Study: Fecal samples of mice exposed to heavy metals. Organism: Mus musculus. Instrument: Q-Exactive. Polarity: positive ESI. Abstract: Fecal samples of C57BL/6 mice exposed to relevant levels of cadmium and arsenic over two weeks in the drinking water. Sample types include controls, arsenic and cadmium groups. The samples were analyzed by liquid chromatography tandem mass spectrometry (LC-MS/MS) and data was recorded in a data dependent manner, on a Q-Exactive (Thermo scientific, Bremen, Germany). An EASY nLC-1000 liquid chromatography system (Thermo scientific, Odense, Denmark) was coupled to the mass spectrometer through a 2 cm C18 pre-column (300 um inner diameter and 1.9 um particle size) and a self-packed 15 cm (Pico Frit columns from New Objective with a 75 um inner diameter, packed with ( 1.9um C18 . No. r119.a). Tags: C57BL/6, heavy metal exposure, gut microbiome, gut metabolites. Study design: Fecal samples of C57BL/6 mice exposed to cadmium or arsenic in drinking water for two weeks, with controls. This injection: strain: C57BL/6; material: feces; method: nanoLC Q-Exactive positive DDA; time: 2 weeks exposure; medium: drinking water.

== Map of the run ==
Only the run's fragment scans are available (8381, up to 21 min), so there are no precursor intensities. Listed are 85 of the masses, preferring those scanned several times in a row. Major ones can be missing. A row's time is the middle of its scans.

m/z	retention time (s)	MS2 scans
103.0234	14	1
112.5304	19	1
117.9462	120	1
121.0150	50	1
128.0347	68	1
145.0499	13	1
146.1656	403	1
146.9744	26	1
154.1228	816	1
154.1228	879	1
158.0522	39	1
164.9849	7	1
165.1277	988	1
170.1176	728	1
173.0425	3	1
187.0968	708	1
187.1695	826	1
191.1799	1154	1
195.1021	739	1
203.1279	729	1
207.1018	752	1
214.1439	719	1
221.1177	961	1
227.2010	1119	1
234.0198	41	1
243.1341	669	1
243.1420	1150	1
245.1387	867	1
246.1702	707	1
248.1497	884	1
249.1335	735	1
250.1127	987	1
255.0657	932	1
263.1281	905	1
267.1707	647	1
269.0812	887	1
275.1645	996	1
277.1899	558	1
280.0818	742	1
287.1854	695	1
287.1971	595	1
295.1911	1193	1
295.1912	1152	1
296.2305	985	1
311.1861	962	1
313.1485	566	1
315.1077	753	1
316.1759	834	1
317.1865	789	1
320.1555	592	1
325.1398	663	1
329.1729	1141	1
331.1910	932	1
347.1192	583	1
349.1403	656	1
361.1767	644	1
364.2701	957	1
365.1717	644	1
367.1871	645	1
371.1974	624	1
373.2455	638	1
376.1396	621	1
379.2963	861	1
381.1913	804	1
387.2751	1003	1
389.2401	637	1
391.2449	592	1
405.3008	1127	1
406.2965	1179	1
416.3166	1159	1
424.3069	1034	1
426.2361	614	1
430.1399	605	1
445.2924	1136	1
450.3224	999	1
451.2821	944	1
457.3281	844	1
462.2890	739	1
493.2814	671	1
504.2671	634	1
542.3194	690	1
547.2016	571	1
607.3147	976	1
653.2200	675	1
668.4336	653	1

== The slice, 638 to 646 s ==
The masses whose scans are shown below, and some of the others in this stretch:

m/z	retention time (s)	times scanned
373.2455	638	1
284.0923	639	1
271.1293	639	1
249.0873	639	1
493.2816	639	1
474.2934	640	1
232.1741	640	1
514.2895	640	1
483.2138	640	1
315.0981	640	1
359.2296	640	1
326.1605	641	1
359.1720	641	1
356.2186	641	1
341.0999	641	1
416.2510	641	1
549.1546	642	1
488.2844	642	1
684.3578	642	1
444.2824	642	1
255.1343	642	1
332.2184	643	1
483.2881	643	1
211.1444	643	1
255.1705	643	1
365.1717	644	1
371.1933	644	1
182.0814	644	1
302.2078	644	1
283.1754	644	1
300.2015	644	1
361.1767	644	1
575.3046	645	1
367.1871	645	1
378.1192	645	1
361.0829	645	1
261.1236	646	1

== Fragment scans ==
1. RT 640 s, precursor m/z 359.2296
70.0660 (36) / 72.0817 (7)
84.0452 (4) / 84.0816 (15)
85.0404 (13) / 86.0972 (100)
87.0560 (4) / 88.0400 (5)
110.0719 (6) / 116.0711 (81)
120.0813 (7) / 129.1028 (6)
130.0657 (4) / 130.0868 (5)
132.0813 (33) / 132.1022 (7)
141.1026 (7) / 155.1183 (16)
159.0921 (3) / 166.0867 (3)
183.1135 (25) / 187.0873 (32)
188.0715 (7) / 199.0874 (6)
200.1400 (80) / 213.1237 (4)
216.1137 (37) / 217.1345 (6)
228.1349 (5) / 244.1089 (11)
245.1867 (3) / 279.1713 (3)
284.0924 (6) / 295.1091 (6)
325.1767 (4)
Tentatively Asn-Leu-Ile, CCC(C)C(NC(=O)C(CC(C)C)NC(=O)C(N)CC(N)=O)C(=O)O or a related isomer (C16H30N4O5, [M+H]+). Class: Polypeptides.
Annotated peaks: 70.0660 C4H8N+; 72.0817 C4H10N+; 84.0816 C5H10N+; 85.0404 C3H5N2O+; 86.0972 C5H12N+; 88.0400 C3H6NO2+; 110.0719 C5H8N3+; 116.0711 C5H10NO2+; 120.0813 C8H10N+; 129.1028 C6H13N2O+; 130.0868 C6H12NO2+; 132.0813 C9H10N+; 132.1022 C6H14NO2+; 141.1026 C7H13N2O+; 155.1183 C8H15N2O+; 183.1135 C9H15N2O2+; 187.0873 C11H11N2O+; 188.0715 C11H10NO2+; 200.1400 C9H18N3O2+; 217.1345 C13H17N2O+; 228.1349 C10H18N3O3+

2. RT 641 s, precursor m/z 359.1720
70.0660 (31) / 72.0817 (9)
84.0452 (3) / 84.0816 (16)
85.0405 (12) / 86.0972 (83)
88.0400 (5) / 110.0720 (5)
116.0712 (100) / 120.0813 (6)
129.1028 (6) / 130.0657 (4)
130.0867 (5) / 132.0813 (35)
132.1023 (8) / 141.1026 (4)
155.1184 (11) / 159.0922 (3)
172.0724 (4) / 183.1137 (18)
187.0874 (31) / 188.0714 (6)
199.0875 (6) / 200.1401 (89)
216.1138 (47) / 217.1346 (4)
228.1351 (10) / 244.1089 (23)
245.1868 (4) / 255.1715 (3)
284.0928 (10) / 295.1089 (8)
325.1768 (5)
Tentatively NCC(=O)NC(Cc1c[nH]c2ccccc12)C(=O)N1CCCC1C(=O)O or a related isomer (C18H22N4O4, [M+H]+). Class: Carboxylic acids and derivatives.
Structure candidates for C18H22N4O4 [M+H]+, most likely first: NCC(=O)NC(Cc1c[nH]c2ccccc12)C(=O)N1CCCC1C(=O)O 0.35; none of these 0.65
Annotated peaks: 70.0660 C4H8N+; 72.0817 C4H10N+; 84.0816 C5H10N+; 85.0405 C3H5N2O+; 86.0972 C5H12N+; 88.0400 C3H6NO2+; 110.0720 C5H8N3+; 116.0712 C5H10NO2+; 120.0813 C8H10N+; 129.1028 C6H13N2O+; 130.0867 C6H12NO2+; 132.0813 C9H10N+; 132.1023 C6H14NO2+; 155.1184 C8H15N2O+; 183.1137 C9H15N2O2+; 187.0874 C11H11N2O+; 188.0714 C11H10NO2+; 199.0875 C12H11N2O+; 200.1401 C9H18N3O2+; 216.1138 C12H14N3O+; 217.1346 C13H17N2O+; 228.1351 C10H18N3O3+; 244.1089 C13H14N3O2+; 284.0928 C16H14NO4+; 295.1089 C17H15N2O3+

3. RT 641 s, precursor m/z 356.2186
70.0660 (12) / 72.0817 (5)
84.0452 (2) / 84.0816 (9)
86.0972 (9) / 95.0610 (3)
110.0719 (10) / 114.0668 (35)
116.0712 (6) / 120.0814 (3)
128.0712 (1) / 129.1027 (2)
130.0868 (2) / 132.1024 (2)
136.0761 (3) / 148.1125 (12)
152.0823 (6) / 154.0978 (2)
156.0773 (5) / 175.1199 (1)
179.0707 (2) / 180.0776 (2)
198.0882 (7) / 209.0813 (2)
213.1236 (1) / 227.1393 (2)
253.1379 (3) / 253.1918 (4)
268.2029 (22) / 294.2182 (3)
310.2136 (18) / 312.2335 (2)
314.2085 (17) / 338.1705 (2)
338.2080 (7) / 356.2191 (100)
Tentatively N(alpha)-acetyl-N(tele)-(1,4-dihydroxynonan-3-yl)-histidine, CCCCCC(O)C(CCO)n1cnc(CC(NC(C)=O)C(=O)O)c1 (C17H29N3O5, [M+H]+). Class: Carboxylic acids and derivatives.
Structure candidates for C17H29N3O5 [M+H]+, most likely first: N(alpha)-acetyl-N(tele)-(1,4-dihydroxynonan-3-yl)-histidine, CCCCCC(O)C(CCO)n1cnc(CC(NC(C)=O)C(=O)O)c1 0.55; none of these 0.45
Annotated peaks: 70.0660 C4H8N+; 72.0817 C4H10N+; 84.0452 C4H6NO+; 84.0816 C5H10N+; 86.0972 C5H12N+; 95.0610 C5H7N2+; 110.0719 C5H8N3+; 114.0668 C4H8N3O+; 120.0814 C8H10N+; 129.1027 C6H13N2O+; 130.0868 C6H12NO2+; 132.1024 C6H14NO2+; 136.0761 C8H10NO+; 148.1125 C10H14N+; 152.0823 C7H10N3O+; 154.0978 C7H12N3O+; 156.0773 C6H10N3O2+; 179.0707 C10H11O3+; 180.0776 C8H10N3O2+; 198.0882 C8H12N3O3+; 209.0813 C11H13O4+; 227.1393 C11H19N2O3+; 253.1918 C14H25N2O2+; 268.2029 C14H26N3O2+; 294.2182 C16H28N3O2+; 310.2136 C16H28N3O3+; 314.2085 C15H28N3O4+; 338.2080 C17H28N3O4+; 356.2191 precursor

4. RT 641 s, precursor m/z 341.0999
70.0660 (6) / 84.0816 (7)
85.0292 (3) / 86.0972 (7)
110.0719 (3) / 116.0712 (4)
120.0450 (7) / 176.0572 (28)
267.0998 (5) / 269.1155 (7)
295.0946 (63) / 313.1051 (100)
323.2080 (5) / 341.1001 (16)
Tentatively Nc1nc2ncc(CN(C=O)c3ccc(C(=O)O)cc3)nc2c(=O)[nH]1 (C15H12N6O4, [M+H]+).
Structure candidates for C15H12N6O4 [M+H]+, most likely first: Nc1nc2ncc(CN(C=O)c3ccc(C(=O)O)cc3)nc2c(=O)[nH]1 0.54; Nc1nc2ncc(CNc3ccc(C(=O)C(=O)O)cc3)nc2c(=O)[nH]1 0.05; none of these 0.41
Annotated peaks: 120.0450 C7H6NO+; 176.0572 C7H6N5O+; 267.0998 C13H11N6O+; 269.1155 C13H13N6O+; 295.0946 C14H11N6O2+; 313.1051 C14H13N6O3+; 341.1001 precursor

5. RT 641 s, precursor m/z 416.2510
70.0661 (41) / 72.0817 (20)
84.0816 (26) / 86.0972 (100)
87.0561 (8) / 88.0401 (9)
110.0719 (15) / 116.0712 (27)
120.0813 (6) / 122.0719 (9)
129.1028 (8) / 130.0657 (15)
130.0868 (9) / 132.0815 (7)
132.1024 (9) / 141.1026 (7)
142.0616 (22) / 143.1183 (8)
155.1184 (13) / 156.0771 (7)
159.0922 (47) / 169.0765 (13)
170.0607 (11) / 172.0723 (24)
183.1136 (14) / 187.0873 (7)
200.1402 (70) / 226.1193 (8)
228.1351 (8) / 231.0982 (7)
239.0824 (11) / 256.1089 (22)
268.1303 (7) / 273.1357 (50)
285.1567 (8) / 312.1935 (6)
C18H34N5O6+; most likely C18H33N5O6 as [M+H]+. No structure assigned. Class: Polypeptides.
Annotated peaks: 70.0661 C4H8N+; 72.0817 C4H10N+; 84.0816 C5H10N+; 86.0972 C5H12N+; 87.0561 C3H7N2O+; 88.0401 C3H6NO2+; 110.0719 C5H8N3+; 116.0712 C5H10NO2+; 120.0813 C8H10N+; 122.0719 C6H8N3+; 129.1028 C6H13N2O+; 130.0657 C9H8N+; 130.0868 C6H12NO2+; 132.0815 C9H10N+; 132.1024 C6H14NO2+; 141.1026 C7H13N2O+; 142.0616 C5H8N3O2+; 143.1183 C7H15N2O+; 155.1184 C8H15N2O+; 156.0771 C6H10N3O2+; 159.0922 C10H11N2+; 169.0765 C11H9N2+; 170.0607 C11H8NO+; 172.0723 C6H10N3O3+; 183.1136 C9H15N2O2+; 187.0873 C11H11N2O+; 200.1402 C9H18N3O2+; 226.1193 C10H16N3O3+; 228.1351 C10H18N3O3+; 231.0982 C9H15N2O5+; 268.1303 C12H18N3O4+; 273.1357 C13H21O6+; 285.1567 C12H21N4O4+; 312.1935 C15H26N3O4+

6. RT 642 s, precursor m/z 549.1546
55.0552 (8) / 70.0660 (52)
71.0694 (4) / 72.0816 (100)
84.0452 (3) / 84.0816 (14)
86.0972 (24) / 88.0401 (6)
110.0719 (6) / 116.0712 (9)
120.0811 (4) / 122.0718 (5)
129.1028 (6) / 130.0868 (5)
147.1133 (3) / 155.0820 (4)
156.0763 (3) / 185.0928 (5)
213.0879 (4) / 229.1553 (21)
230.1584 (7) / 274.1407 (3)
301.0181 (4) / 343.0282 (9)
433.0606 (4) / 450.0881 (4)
Fragments with one fitting formula: 129.1028 C6H13N2O+, 116.0712 C5H10NO2+, 110.0719 C5H8N3+, 88.0401 C3H6NO2+, 86.0972 C5H12N+, 84.0816 C5H10N+, 72.0816 C4H10N+, 70.0660 C4H8N+. Ranked ion formulas (unconfirmed): C25H29N2O10S+, score 0.14. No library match.

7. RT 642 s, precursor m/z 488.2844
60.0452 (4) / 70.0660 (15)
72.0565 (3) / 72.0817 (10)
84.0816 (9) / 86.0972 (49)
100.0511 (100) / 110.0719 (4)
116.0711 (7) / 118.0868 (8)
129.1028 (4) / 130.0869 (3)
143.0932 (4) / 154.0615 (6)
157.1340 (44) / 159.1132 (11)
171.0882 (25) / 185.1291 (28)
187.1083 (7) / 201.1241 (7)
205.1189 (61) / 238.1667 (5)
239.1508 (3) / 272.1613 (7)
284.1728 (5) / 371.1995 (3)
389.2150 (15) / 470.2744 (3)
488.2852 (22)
Fragments with one fitting formula: 171.0882 C6H11N4O2+, 154.0615 C6H8N3O2+, 118.0868 C5H12NO2+, 116.0711 C5H10NO2+, 100.0511 C3H6N3O+, 86.0972 C5H12N+, 84.0816 C5H10N+, 72.0817 C4H10N+, 70.0660 C4H8N+. No formula scored well. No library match.

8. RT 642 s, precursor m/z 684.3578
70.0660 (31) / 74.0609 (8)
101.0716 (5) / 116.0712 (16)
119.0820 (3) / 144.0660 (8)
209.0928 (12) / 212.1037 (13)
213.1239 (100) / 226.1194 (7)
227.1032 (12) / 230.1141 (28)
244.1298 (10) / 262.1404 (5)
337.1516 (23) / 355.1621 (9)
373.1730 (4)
C30H50N7O11+; most likely C30H49N7O11 as [M+H]+. No structure assigned.
Structure candidates for C30H49N7O11 [M+H]+, most likely first: CC(=O)NC(C(=O)NC(C(=O)NC(CCC(N)=O)C(=O)NC(C(=O)N1CCCC1C(=O)N1CCCC1C(=O)O)C(C)C)C(C)O)C(C)O (in silico) 0.20; none of these 0.80
Annotated peaks: 70.0660 C4H8N+; 74.0609 C3H8NO+; 101.0716 C4H9N2O+; 116.0712 C5H10NO2+; 144.0660 C6H10NO3+; 209.0928 C10H13N2O3+; 212.1037 C9H14N3O3+; 213.1239 C10H17N2O3+; 226.1194 C10H16N3O3+; 227.1032 C10H15N2O4+; 230.1141 C9H16N3O4+; 244.1298 C10H18N3O4+; 262.1404 C10H20N3O5+

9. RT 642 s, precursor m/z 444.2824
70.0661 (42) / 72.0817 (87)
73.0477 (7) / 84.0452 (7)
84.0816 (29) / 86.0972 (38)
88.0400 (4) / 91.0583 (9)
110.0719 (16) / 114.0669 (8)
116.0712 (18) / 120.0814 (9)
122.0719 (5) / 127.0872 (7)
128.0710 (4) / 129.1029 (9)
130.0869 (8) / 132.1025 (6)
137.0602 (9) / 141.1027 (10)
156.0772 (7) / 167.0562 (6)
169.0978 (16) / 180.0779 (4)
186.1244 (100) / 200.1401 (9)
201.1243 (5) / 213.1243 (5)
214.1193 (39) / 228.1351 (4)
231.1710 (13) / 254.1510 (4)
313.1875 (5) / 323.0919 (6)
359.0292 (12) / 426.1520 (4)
C20H38N5O6+; most likely C20H37N5O6 as [M+H]+. No structure assigned.
Annotated peaks: 70.0661 C4H8N+; 72.0817 C4H10N+; 84.0452 C4H6NO+; 84.0816 C5H10N+; 86.0972 C5H12N+; 110.0719 C5H8N3+; 114.0669 C4H8N3O+; 116.0712 C5H10NO2+; 120.0814 C8H10N+; 122.0719 C6H8N3+; 127.0872 C6H11N2O+; 128.0710 C6H10NO2+; 129.1029 C6H13N2O+; 130.0869 C6H12NO2+; 132.1025 C6H14NO2+; 137.0602 C8H9O2+; 141.1027 C7H13N2O+; 156.0772 C6H10N3O2+; 167.0562 C5H11O6+; 169.0978 C8H13N2O2+; 186.1244 C8H16N3O2+; 200.1401 C9H18N3O2+; 201.1243 C9H17N2O3+; 213.1243 C10H17N2O3+; 214.1193 C9H16N3O3+; 228.1351 C10H18N3O3+; 231.1710 C11H23N2O3+; 254.1510 C12H20N3O3+; 313.1875 C14H25N4O4+

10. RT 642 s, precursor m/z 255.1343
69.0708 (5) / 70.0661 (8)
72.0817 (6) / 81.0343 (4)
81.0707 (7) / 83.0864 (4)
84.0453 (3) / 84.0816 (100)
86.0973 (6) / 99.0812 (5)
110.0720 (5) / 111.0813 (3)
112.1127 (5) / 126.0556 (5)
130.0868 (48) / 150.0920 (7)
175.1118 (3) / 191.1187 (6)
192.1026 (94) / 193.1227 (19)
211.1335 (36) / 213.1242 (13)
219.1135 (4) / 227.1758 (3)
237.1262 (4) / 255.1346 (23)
C12H19N2O4+; most likely C12H18N2O4 as [M+H]+. No structure assigned. Class: Carboxylic acids and derivatives.
Structure candidates for C12H18N2O4 [M+H]+, most likely first: Pyridosine, Cc1cc(=O)c(O)cn1CCCCC(N)C(=O)O 0.13; 6-(2-acetyl-3-hydroxypyrrol-1-yl)-2-aminohexanoic acid, CC(=O)c1c(O)ccn1CCCCC(N)C(=O)O 0.03; none of these 0.84
Annotated peaks: 69.0708 C5H9+; 70.0661 C4H8N+; 72.0817 C4H10N+; 81.0343 C5H5O+; 81.0707 C6H9+; 83.0864 C6H11+; 84.0816 C5H10N+; 86.0973 C5H12N+; 99.0812 C6H11O+; 112.1127 C7H14N+; 126.0556 C6H8NO2+; 130.0868 C6H12NO2+; 150.0920 C9H12NO+; 191.1187 C11H15N2O+; 192.1026 C11H14NO2+; 213.1242 C10H17N2O3+; 255.1346 precursor

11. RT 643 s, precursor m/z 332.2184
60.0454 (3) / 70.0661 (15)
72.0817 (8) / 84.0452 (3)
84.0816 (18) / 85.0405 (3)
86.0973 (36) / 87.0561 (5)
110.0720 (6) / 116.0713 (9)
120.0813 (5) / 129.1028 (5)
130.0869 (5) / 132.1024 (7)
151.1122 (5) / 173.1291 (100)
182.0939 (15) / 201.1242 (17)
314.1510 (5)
Tentatively Ser-Ile-Leu, CCC(C)C(NC(=O)C(N)CO)C(=O)NC(CC(C)C)C(=O)O or a related isomer (C15H29N3O5, [M+H]+). Class: Carboxylic acids and derivatives.
Annotated peaks: 70.0661 C4H8N+; 72.0817 C4H10N+; 84.0816 C5H10N+; 86.0973 C5H12N+; 87.0561 C3H7N2O+; 110.0720 C5H8N3+; 116.0713 C5H10NO2+; 120.0813 C8H10N+; 129.1028 C6H13N2O+; 130.0869 C6H12NO2+; 132.1024 C6H14NO2+; 151.1122 C10H15O+; 173.1291 C8H17N2O2+; 182.0939 C8H12N3O2+; 201.1242 C9H17N2O3+

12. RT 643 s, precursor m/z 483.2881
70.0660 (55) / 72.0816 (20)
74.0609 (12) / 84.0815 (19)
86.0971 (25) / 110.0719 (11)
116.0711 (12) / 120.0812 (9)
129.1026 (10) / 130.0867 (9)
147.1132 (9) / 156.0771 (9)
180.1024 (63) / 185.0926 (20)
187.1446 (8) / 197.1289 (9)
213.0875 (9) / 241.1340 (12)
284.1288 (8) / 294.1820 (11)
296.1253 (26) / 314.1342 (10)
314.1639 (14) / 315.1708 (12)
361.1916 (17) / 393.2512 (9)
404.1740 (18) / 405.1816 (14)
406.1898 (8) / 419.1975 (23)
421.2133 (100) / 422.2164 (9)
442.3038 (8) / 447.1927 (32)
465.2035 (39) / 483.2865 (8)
Fragments with one fitting formula: 156.0771 C6H10N3O2+, 147.1132 C6H15N2O2+, 130.0867 C6H12NO2+, 129.1026 C6H13N2O+, 120.0812 C8H10N+, 116.0711 C5H10NO2+, 110.0719 C5H8N3+, 86.0971 C5H12N+, 84.0815 C5H10N+, 74.0609 C3H8NO+, 72.0816 C4H10N+, 70.0660 C4H8N+. No formula scored well. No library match.

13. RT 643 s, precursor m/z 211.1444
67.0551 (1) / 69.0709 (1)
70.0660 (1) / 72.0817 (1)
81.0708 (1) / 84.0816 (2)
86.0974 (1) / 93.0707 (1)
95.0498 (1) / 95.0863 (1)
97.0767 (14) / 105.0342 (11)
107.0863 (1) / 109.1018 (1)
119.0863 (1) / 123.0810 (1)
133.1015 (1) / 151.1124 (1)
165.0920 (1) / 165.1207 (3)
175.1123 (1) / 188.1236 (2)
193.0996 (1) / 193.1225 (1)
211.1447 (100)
C11H19N2O2+; most likely C11H18N2O2 as [M+H]+. No structure assigned.
Structure candidates for C11H18N2O2 [M+H]+, most likely first: 2-(4,5-dimethylimidazol-1-yl)hexanoic acid, CCCCC(C(=O)O)n1cnc(C)c1C 0.08; 6-(4,5-dimethylimidazol-1-yl)hexanoic acid, Cc1ncn(CCCCCC(=O)O)c1C 0.03; none of these 0.89
Annotated peaks: 69.0709 C5H9+; 70.0660 C4H8N+; 72.0817 C4H10N+; 81.0708 C6H9+; 84.0816 C5H10N+; 86.0974 C5H12N+; 95.0863 C7H11+; 97.0767 C5H9N2+; 105.0342 C7H5O+; 107.0863 C8H11+; 109.1018 C8H13+; 119.0863 C9H11+; 123.0810 C8H11O+; 133.1015 C10H13+; 151.1124 C10H15O+; 165.0920 C10H13O2+; 211.1447 precursor

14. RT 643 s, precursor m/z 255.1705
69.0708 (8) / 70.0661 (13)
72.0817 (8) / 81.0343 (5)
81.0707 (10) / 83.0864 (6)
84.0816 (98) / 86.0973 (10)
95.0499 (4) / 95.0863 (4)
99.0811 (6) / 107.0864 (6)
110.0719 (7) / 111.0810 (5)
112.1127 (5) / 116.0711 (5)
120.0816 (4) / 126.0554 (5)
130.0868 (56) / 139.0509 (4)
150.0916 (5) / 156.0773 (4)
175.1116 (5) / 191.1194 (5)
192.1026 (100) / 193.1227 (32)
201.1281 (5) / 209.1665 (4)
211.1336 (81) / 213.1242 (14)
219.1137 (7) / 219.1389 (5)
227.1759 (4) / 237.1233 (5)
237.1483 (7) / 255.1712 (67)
Composition C13H23N2O3+; not identified further. Class: Carboxylic acids and derivatives.
Annotated peaks: 69.0708 C5H9+; 70.0661 C4H8N+; 72.0817 C4H10N+; 81.0343 C5H5O+; 81.0707 C6H9+; 83.0864 C6H11+; 84.0816 C5H10N+; 86.0973 C5H12N+; 99.0811 C6H11O+; 107.0864 C8H11+; 111.0810 C7H11O+; 112.1127 C7H14N+; 116.0711 C5H10NO2+; 126.0554 C6H8NO2+; 130.0868 C6H12NO2+; 139.0509 C6H7N2O2+; 150.0916 C9H12NO+; 191.1194 C11H15N2O+; 192.1026 C11H14NO2+; 193.1227 C12H17O2+; 211.1336 C12H19O3+; 213.1242 C10H17N2O3+; 255.1712 precursor

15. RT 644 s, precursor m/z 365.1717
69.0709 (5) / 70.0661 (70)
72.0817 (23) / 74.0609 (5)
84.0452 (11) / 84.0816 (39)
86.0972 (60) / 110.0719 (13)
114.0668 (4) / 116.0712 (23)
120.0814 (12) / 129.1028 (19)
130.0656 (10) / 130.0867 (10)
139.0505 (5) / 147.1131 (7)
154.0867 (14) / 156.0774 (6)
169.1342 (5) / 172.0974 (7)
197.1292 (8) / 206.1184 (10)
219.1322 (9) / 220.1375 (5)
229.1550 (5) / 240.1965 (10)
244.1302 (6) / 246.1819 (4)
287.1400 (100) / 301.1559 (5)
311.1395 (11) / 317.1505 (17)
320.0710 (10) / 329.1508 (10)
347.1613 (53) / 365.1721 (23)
Best ion formula, uncertain: C18H25N2O6+.
Annotated peaks: 69.0709 C5H9+; 70.0661 C4H8N+; 72.0817 C4H10N+; 74.0609 C3H8NO+; 84.0452 C4H6NO+; 84.0816 C5H10N+; 86.0972 C5H12N+; 116.0712 C5H10NO2+; 120.0814 C8H10N+; 129.1028 C6H13N2O+; 130.0656 C9H8N+; 130.0867 C6H12NO2+; 139.0505 C6H7N2O2+; 147.1131 C6H15N2O2+; 154.0867 C8H12NO2+; 169.1342 C9H17N2O+; 172.0974 C8H14NO3+; 197.1292 C10H17N2O2+; 206.1184 C12H16NO2+; 229.1550 C11H21N2O3+; 287.1400 C16H19N2O3+; 301.1559 C17H21N2O3+; 311.1395 C18H19N2O3+; 317.1505 C17H21N2O4+; 329.1508 C18H21N2O4+; 347.1613 C18H23N2O5+; 365.1721 precursor

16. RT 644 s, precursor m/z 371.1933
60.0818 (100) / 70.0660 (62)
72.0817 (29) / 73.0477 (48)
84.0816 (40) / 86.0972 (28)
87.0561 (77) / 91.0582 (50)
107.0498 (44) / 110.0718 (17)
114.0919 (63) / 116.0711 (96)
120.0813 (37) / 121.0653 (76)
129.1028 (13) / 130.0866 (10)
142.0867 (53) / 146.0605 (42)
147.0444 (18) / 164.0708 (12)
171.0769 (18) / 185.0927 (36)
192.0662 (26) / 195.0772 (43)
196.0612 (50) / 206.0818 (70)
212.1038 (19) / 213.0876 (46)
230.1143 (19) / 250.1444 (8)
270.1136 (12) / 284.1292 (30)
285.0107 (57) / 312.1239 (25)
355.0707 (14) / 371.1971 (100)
Ranked ion formulas (unconfirmed): C16H27N4O6+, score 0.88. If right, neutral C16H26N4O6, [M+H]+. Under C16H27N4O6+: assigned product ions: 250.1444 C14H20NO3+, 230.1143 C9H16N3O4+, 213.0876 C9H13N2O4+, 212.1038 C9H14N3O3+, 206.0818 C11H12NO3+, 196.0612 C9H10NO4+, 195.0772 C9H11N2O3+, 192.0662 C10H10NO3+, 185.0927 C8H13N2O3+, 171.0769 C7H11N2O3+, 164.0708 C9H10NO2+, 147.0444 C9H7O2+, 146.0605 C9H8NO+, 142.0867 C7H12NO2+, 130.0866 C6H12NO2+, 129.1028 C6H13N2O+, 121.0653 C8H9O+, 120.0813 C8H10N+, 116.0711 C5H10NO2+, 114.0919 C6H12NO+, 110.0718 C5H8N3+, 107.0498 C7H7O+, 87.0561 C3H7N2O+, 86.0972 C5H12N+, 84.0816 C5H10N+, 72.0817 C4H10N+, 70.0660 C4H8N+, 60.0818 C3H10N+. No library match.

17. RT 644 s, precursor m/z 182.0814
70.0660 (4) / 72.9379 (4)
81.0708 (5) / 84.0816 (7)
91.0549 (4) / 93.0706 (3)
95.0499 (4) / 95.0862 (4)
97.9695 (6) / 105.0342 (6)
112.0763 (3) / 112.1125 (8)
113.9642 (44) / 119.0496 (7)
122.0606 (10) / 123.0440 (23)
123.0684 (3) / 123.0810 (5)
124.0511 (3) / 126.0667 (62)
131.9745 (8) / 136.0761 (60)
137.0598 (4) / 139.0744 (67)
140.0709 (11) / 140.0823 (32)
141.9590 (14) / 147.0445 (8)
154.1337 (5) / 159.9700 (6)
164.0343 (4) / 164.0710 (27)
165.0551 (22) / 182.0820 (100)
C9H12NO3+; most likely C9H11NO3 as [M+H]+. No structure assigned.

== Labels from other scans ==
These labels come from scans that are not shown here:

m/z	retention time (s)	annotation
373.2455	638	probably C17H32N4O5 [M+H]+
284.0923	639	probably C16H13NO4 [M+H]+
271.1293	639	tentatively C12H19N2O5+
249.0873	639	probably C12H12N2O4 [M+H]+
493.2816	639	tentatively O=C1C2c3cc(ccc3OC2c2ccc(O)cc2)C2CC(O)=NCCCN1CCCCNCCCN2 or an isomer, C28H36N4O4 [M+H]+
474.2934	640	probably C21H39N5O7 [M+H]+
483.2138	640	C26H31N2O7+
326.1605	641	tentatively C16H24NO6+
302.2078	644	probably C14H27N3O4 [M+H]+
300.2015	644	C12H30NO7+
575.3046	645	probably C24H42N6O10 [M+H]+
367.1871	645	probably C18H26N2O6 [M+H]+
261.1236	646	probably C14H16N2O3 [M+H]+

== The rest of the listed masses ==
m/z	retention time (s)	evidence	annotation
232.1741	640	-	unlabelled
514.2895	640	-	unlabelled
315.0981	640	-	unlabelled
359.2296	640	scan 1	tentatively Asn-Leu-Ile or an isomer, C16H30N4O5 [M+H]+
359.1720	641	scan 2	tentatively NCC(=O)NC(Cc1c[nH]c2ccccc12)C(=O)N1CCCC1C(=O)O or an isomer, C18H22N4O4 [M+H]+
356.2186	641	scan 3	tentatively N(alpha)-acetyl-N(tele)-(1,4-dihydroxynonan-3-yl)-histidine, C17H29N3O5 [M+H]+
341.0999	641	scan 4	tentatively Nc1nc2ncc(CN(C=O)c3ccc(C(=O)O)cc3)nc2c(=O)[nH]1, C15H12N6O4 [M+H]+
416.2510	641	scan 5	probably C18H33N5O6 [M+H]+
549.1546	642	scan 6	unlabelled
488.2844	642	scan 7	unlabelled
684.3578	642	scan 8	probably C30H49N7O11 [M+H]+
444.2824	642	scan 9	probably C20H37N5O6 [M+H]+
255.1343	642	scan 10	probably C12H18N2O4 [M+H]+
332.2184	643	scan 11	tentatively Ser-Ile-Leu or an isomer, C15H29N3O5 [M+H]+
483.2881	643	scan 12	unlabelled
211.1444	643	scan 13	probably C11H18N2O2 [M+H]+
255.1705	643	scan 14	C13H23N2O3+
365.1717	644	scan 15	tentatively C18H25N2O6+
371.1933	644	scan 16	unlabelled
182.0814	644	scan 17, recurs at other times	probably C9H11NO3 [M+H]+ (perhaps background, or a peak's tail)
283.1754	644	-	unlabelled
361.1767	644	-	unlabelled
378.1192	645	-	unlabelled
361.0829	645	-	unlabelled